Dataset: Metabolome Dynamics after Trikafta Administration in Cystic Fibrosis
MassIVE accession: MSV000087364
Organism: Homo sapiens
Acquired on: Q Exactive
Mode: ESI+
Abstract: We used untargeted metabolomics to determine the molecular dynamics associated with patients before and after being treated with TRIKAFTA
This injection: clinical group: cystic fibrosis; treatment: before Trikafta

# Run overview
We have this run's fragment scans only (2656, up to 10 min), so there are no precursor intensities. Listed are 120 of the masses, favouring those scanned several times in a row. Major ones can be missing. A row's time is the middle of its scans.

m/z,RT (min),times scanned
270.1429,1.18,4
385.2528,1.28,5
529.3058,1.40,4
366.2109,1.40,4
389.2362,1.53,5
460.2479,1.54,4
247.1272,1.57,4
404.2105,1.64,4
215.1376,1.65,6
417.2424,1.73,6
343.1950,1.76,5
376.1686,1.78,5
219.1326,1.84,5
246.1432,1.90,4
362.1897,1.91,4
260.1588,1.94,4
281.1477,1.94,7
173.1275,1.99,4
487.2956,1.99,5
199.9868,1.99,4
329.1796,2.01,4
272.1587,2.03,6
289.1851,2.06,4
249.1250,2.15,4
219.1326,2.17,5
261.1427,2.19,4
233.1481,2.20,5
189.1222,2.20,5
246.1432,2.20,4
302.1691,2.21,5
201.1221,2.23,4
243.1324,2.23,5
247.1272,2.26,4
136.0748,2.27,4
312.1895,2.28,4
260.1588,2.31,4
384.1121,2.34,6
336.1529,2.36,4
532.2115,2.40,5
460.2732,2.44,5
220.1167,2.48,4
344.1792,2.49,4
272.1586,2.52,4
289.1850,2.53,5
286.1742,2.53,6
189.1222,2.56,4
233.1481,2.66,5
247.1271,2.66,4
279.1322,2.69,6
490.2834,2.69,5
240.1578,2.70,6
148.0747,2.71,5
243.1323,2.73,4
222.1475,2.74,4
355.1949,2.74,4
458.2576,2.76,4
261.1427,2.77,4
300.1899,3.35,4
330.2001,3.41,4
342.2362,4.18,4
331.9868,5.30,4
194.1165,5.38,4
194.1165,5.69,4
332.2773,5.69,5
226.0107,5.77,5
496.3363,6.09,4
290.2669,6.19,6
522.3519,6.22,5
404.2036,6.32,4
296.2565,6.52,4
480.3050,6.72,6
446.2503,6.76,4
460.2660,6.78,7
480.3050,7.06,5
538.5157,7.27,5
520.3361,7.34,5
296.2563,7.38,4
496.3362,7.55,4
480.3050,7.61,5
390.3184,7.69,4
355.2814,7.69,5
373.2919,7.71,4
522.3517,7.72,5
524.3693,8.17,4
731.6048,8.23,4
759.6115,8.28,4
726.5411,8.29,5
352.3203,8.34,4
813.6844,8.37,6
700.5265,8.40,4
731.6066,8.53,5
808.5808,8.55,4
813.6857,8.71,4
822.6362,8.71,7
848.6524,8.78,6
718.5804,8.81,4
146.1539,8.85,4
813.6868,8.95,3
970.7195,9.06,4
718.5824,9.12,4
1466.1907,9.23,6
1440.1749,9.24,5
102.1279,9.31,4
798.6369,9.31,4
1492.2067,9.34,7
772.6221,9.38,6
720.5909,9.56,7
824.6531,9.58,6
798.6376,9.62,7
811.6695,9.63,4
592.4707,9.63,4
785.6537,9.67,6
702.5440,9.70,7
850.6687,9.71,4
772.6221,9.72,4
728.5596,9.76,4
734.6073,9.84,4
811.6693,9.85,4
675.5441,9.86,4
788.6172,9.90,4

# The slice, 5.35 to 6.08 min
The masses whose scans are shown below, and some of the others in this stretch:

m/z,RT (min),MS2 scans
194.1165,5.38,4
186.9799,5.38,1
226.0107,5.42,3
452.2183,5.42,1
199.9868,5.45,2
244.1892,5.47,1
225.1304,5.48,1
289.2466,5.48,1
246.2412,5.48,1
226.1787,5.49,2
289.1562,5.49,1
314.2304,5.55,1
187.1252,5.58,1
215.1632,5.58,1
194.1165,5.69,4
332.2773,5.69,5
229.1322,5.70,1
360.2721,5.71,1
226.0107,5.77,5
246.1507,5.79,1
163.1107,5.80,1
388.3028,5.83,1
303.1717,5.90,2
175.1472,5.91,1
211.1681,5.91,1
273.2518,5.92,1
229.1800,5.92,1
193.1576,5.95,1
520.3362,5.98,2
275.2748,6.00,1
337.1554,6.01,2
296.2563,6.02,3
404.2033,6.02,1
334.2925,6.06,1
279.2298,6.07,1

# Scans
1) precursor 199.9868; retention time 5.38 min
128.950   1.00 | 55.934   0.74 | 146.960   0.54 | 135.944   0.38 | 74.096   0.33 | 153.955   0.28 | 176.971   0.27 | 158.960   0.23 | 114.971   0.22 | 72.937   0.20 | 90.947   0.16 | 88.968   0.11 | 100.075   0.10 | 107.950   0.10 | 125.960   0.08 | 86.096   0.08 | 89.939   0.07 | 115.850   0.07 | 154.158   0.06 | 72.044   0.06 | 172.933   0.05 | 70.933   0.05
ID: Reads as inorganic or metal-containing ion.

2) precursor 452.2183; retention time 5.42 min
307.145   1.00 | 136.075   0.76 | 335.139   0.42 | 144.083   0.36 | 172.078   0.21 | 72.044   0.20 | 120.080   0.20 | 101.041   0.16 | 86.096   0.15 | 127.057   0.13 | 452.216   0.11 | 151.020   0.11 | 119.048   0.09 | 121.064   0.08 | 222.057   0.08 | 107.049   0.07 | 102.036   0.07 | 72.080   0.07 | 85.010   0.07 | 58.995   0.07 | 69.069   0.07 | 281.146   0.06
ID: By mass alone: 136.075 C8H10NO+, 121.064 C8H9O+, 120.080 C8H10N+, 86.096 C5H12N+, 72.044 C3H6NO+. Commonly read as 136.075 (tyrosine immonium), 120.080 (phenylalanine immonium), though other structures fit. Formula candidates: C22H34N3O5S+ 0.31. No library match.

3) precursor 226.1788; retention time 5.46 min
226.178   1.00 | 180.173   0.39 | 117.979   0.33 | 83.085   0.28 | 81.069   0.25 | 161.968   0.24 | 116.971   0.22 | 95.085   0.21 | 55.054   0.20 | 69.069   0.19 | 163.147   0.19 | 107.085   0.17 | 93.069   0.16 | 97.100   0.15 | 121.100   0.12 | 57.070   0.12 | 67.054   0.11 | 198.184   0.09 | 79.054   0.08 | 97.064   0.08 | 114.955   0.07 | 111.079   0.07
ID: Precursor loses CO to 198.184, CH2O2 to 180.173. Peaks explained: 180.173 C12H22N+, 83.085 C6H11+, 81.069 C6H9+. Best ion formula, uncertain: C13H24NO2+.

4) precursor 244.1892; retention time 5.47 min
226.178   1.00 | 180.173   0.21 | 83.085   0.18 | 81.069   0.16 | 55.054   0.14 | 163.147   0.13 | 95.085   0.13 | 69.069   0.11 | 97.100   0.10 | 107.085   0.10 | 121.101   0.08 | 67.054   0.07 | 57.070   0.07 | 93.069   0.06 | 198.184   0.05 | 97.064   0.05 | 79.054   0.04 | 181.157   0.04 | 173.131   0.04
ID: Fragment formulas: 226.178 C13H24NO2+, 180.173 C12H22N+, 83.085 C6H11+, 81.069 C6H9+. C13H26NO3+; most likely C13H25NO3 as [M+H]+. No structure assigned. Likely class: Fatty Acyls.
Possible structures for C13H25NO3 [M+H]+ (probability):
- 13-amino-13-oxotridecanoic acid, NC(=O)CCCCCCCCCCCC(=O)O (in silico): 21%
- none of these: 79%

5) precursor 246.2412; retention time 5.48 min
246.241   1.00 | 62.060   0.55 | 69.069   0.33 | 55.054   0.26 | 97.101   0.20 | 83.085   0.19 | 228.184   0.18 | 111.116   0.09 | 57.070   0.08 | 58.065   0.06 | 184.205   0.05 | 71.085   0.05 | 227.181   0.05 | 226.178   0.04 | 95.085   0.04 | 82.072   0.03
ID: Assigned product ions: 111.116 C8H15+, 97.101 C7H13+, 83.085 C6H11+, 69.069 C5H9+, 62.060 C2H8NO+, 55.054 C4H7+. C14H32NO2+; most likely C14H31NO2 as [M+H]+. No structure assigned.
Possible structures for C14H31NO2 [M+H]+ (probability):
- 2-(2-hydroxyethylamino)dodecan-1-ol, CCCCCCCCCCC(CO)NCCO: 17%
- 1-(2-hydroxyethylamino)dodecan-1-ol, CCCCCCCCCCCC(O)NCCO: 5%
- none of these: 78%

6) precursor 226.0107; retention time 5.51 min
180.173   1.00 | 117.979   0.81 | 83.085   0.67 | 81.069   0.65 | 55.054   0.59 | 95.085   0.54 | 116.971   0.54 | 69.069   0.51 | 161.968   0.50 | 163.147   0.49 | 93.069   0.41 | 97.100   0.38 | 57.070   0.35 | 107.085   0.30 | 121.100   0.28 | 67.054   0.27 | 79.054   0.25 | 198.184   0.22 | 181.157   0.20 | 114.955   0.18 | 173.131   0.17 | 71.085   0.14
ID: Reads as inorganic or metal-containing ion. A better scan would help confirm this.

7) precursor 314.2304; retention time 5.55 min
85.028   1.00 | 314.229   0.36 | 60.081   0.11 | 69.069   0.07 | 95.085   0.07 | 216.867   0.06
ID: Fragment formulas: 95.085 C7H11+, 85.028 C4H5O2+, 69.069 C5H9+, 60.081 C3H10N+. Best ion formula, uncertain: C17H32NO4+.

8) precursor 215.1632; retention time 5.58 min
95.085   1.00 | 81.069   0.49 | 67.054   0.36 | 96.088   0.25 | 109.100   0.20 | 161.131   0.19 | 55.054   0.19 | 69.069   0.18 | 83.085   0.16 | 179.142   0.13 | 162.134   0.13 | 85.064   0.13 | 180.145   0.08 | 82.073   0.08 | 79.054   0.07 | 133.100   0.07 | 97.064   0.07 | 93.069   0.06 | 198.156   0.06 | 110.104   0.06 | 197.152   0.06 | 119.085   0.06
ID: Assigned product ions: 161.131 C12H17+, 109.100 C8H13+, 95.085 C7H11+, 81.069 C6H9+, 67.054 C5H7+, 55.054 C4H7+. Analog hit: 10-Hydroxydecanoic acid | O=C(O)CCCCCCCCCO | [M+H]+ | delta +26.0157 | +C2H2. 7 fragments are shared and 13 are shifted. Ion C12H23O3+, neutral C12H22O3. The link is tentative.

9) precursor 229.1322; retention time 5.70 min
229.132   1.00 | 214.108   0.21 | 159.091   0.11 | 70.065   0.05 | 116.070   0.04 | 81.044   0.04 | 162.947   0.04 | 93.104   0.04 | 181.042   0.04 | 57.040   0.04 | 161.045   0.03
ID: The ion is C14H17N2O+.
Possible structures for C14H16N2O [M+H]+ (probability):
- 7-methoxy-1,2,3,4-tetrahydroacridin-9-amine, COc1ccc2nc3c(c(N)c2c1)CCCC3: 19%
- none of these: 81%

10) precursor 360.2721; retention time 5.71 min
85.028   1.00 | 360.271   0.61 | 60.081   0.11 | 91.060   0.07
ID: Fragments: 85.028 C4H5O2+, 60.081 C3H10N+. Level 3: CAR 12:0;O | C19H37NO5 | [M+H]+.

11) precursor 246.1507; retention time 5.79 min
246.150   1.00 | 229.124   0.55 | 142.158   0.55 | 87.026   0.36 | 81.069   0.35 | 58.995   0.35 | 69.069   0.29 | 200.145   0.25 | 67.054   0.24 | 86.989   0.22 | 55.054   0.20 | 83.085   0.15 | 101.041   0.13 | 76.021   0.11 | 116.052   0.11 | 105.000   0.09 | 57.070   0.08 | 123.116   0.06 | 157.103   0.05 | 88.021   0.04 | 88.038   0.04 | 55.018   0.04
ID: Precursor loses NH3 to 229.124, CH2O2 to 200.145. Peaks explained: 229.124 C12H21O2S+, 142.158 C9H20N+, 87.026 C4H7S+, 81.069 C6H9+. [M+H]+ of C12H23NO2S, probably 2-octyl-1,3-thiazolidine-4-carboxylic acid, CCCCCCCCC1NC(C(=O)O)CS1. Likely class: Carboxylic acids and derivatives.
Possible structures for C12H23NO2S [M+H]+ (probability):
- 2-octyl-1,3-thiazolidine-4-carboxylic acid, CCCCCCCCC1NC(C(=O)O)CS1: 70%
- none of these: 30%

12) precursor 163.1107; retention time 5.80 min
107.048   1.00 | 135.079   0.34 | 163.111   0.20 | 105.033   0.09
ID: Assigned product ions: 135.079 C9H11O+, 107.048 C7H7O+. The ion is C11H15O+.
Possible structures for C11H16O2 [M+H-H2O]+ (probability):
- 1-(4-ethoxyphenyl)propan-1-ol, CCOc1ccc(C(O)CC)cc1: 18%
- none of these: 82%

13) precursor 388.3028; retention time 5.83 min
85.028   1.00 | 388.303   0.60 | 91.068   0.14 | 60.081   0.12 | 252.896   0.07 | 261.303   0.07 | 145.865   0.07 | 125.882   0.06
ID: Assigned product ions: 85.028 C4H5O2+, 60.081 C3H10N+. [M+H]+ of CAR 14:0;O, C21H41NO5 (rule-based lipid annotation).

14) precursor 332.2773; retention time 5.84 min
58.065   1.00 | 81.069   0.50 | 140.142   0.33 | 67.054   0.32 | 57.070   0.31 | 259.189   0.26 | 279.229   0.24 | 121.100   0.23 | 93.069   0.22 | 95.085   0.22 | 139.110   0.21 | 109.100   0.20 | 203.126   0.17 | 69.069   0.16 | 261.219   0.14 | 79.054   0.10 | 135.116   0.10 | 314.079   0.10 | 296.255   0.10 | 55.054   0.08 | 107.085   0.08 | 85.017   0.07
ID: Assigned ions: 279.229 C18H31O2+, 259.189 C14H27O4+, 121.100 C9H13+, 81.069 C6H9+, 67.054 C5H7+, 57.070 C4H9+. The ion is C18H38NO4+.

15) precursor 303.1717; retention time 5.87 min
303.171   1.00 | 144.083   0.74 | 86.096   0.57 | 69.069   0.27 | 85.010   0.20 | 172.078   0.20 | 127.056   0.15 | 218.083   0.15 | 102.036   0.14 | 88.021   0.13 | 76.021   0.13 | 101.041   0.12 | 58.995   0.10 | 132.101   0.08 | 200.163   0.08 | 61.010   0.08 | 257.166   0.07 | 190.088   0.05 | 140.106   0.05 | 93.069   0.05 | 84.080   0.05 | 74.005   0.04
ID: Assigned ions: 144.083 C7H14NS+, 86.096 C5H12N+, 85.010 C4H5S+, 69.069 C5H9+. C14H27N2O3S+; most likely C14H26N2O3S as [M+H]+. No structure assigned. Likely class: Carboxylic acids and derivatives.

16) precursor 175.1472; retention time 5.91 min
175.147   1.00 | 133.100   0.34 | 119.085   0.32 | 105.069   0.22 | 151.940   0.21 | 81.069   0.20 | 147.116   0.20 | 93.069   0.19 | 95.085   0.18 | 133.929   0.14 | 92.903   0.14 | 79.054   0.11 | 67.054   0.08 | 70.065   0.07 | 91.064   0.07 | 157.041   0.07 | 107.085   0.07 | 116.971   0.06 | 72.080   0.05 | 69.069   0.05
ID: Precursor loses C2H4 to 147.116, C3H6 to 133.100, C4H8 to 119.085, C5H8 to 107.085. By mass alone: 147.116 C11H15+, 133.100 C10H13+, 119.085 C9H11+, 105.069 C8H9+, 81.069 C6H9+. No confident formula. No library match.

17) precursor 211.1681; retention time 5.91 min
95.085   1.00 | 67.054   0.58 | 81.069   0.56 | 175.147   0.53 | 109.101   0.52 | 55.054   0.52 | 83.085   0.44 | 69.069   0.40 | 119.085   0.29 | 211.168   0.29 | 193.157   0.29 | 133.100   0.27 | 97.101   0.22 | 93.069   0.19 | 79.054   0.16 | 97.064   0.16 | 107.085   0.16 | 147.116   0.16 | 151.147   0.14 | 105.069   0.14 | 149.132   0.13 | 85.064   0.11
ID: Precursor loses H2O to 193.157, 2 H2O to 175.147, C2H4O2 to 151.147. Peaks explained: 175.147 C13H19+, 109.101 C8H13+, 95.085 C7H11+, 81.069 C6H9+, 67.054 C5H7+, 55.054 C4H7+. Probably FA 13:1;O, C13H24O3, as [M+H-H2O]+.

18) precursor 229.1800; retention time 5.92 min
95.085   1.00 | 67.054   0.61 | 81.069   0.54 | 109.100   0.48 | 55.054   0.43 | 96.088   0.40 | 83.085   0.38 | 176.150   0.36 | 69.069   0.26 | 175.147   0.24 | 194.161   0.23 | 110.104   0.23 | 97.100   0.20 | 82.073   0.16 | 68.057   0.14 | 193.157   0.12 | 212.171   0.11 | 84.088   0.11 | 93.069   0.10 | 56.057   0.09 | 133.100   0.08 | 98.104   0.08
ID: By mass alone: 109.100 C8H13+, 95.085 C7H11+, 81.069 C6H9+, 67.054 C5H7+, 55.054 C4H7+. No confident formula. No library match.

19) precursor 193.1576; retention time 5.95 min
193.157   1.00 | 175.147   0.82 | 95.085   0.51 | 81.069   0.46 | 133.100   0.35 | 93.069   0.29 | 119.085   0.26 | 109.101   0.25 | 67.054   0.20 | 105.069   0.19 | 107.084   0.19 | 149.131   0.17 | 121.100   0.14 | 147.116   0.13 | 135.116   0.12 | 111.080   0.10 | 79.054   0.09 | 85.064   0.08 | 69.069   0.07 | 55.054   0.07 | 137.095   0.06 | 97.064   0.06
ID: Elutes with scan 17, and the two masses fit one molecule, C13H24O3, as [M+H-H2O]+ there and [M+H-2H2O]+ here. The ion is then C13H21O+.

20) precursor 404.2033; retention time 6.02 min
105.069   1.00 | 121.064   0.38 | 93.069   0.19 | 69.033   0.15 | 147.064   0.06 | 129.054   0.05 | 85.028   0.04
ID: Fragment formulas: 121.064 C8H9O+, 105.069 C8H9+. C22H30NO6+; most likely C22H26O6 as [M+NH4]+. No structure assigned.
Possible structures for C22H26O6 [M+NH4]+ (probability):
- Cc1ccc(C2OC3COC(c4ccc(C)cc4)OC3C(C(O)CO)O2)cc1: 47%
- Cc1ccc(C2OCC(C(O)C(O)C3COC(c4ccc(C)cc4)O3)O2)cc1: 9%
- Cc1ccccc1C1OC2COC(c3ccccc3C)OC2C(C(O)CO)O1: 4%
- Cc1ccc(C2OCC(C3OC(c4ccc(C)cc4)OC3C(O)CO)O2)cc1: 3%
- none of these: 37%

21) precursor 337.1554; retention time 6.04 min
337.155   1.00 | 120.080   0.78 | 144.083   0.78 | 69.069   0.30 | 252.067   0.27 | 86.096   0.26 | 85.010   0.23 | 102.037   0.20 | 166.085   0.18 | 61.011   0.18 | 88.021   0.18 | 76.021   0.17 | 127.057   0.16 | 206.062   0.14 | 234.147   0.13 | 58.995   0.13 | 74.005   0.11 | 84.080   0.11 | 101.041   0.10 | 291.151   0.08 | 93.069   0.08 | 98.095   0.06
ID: Fragment formulas: 144.083 C7H14NS+, 120.080 C8H10N+. C17H25N2O3S+; most likely C17H24N2O3S as [M+H]+. No structure assigned. Likely class: Carboxylic acids and derivatives.
Possible structures for C17H24N2O3S [M+H]+ (probability):
- CC(C)CC1NC(C(=O)NC(Cc2ccccc2)C(=O)O)CS1 (in silico): 15%
- none of these: 85%

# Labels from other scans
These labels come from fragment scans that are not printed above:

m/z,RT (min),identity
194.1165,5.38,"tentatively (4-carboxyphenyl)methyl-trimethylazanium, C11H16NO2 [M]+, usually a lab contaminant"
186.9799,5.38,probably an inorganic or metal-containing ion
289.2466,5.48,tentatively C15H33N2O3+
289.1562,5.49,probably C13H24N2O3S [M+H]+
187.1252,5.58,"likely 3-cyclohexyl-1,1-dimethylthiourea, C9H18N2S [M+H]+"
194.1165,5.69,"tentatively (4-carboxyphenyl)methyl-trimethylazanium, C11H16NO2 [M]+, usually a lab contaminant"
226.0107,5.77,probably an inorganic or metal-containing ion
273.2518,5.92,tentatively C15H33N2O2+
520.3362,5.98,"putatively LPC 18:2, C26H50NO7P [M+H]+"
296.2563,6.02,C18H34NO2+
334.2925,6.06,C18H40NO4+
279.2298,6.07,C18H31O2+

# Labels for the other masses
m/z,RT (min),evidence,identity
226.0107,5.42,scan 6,probably an inorganic or metal-containing ion
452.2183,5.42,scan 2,no label
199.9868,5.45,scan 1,probably an inorganic or metal-containing ion
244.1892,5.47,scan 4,probably C13H25NO3 [M+H]+
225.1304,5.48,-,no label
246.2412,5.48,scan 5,probably C14H31NO2 [M+H]+
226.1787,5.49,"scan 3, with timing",probably [M+H-H2O]+ of the molecule that gives 244.1892 (C13H25NO3)
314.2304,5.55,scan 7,tentatively C17H32NO4+
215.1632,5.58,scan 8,probably C12H22O3 [M+H]+
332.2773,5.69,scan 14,C18H38NO4+
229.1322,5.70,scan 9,C14H17N2O+
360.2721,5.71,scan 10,"CAR 12:0;O, C19H37NO5 [M+H]+"
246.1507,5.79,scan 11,"likely 2-octyl-1,3-thiazolidine-4-carboxylic acid, C12H23NO2S [M+H]+"
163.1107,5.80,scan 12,C11H15O+
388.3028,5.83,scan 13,"CAR 14:0;O, C21H41NO5 [M+H]+"
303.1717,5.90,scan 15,probably C14H26N2O3S [M+H]+
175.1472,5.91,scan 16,no label
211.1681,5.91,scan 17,"likely FA 13:1;O, C13H24O3 [M+H-H2O]+"
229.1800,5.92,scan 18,no label
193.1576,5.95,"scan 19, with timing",probably [M+H-2H2O]+ of the molecule that gives 211.1681 (likely FA 13:1;O)
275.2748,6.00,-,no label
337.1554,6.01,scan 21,probably C17H24N2O3S [M+H]+
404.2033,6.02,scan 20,probably C22H26O6 [M+NH4]+

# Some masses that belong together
- At 5.47 min, 2 masses probably come from one molecule, C13H25NO3: 244.1892 [M+H]+ and 226.1787 [M+H-H2O]+.
- At 5.91 min, 2 masses probably come from one molecule, likely FA 13:1;O (C13H24O3): 211.1681 [M+H-H2O]+ and 193.1576 [M+H-2H2O]+.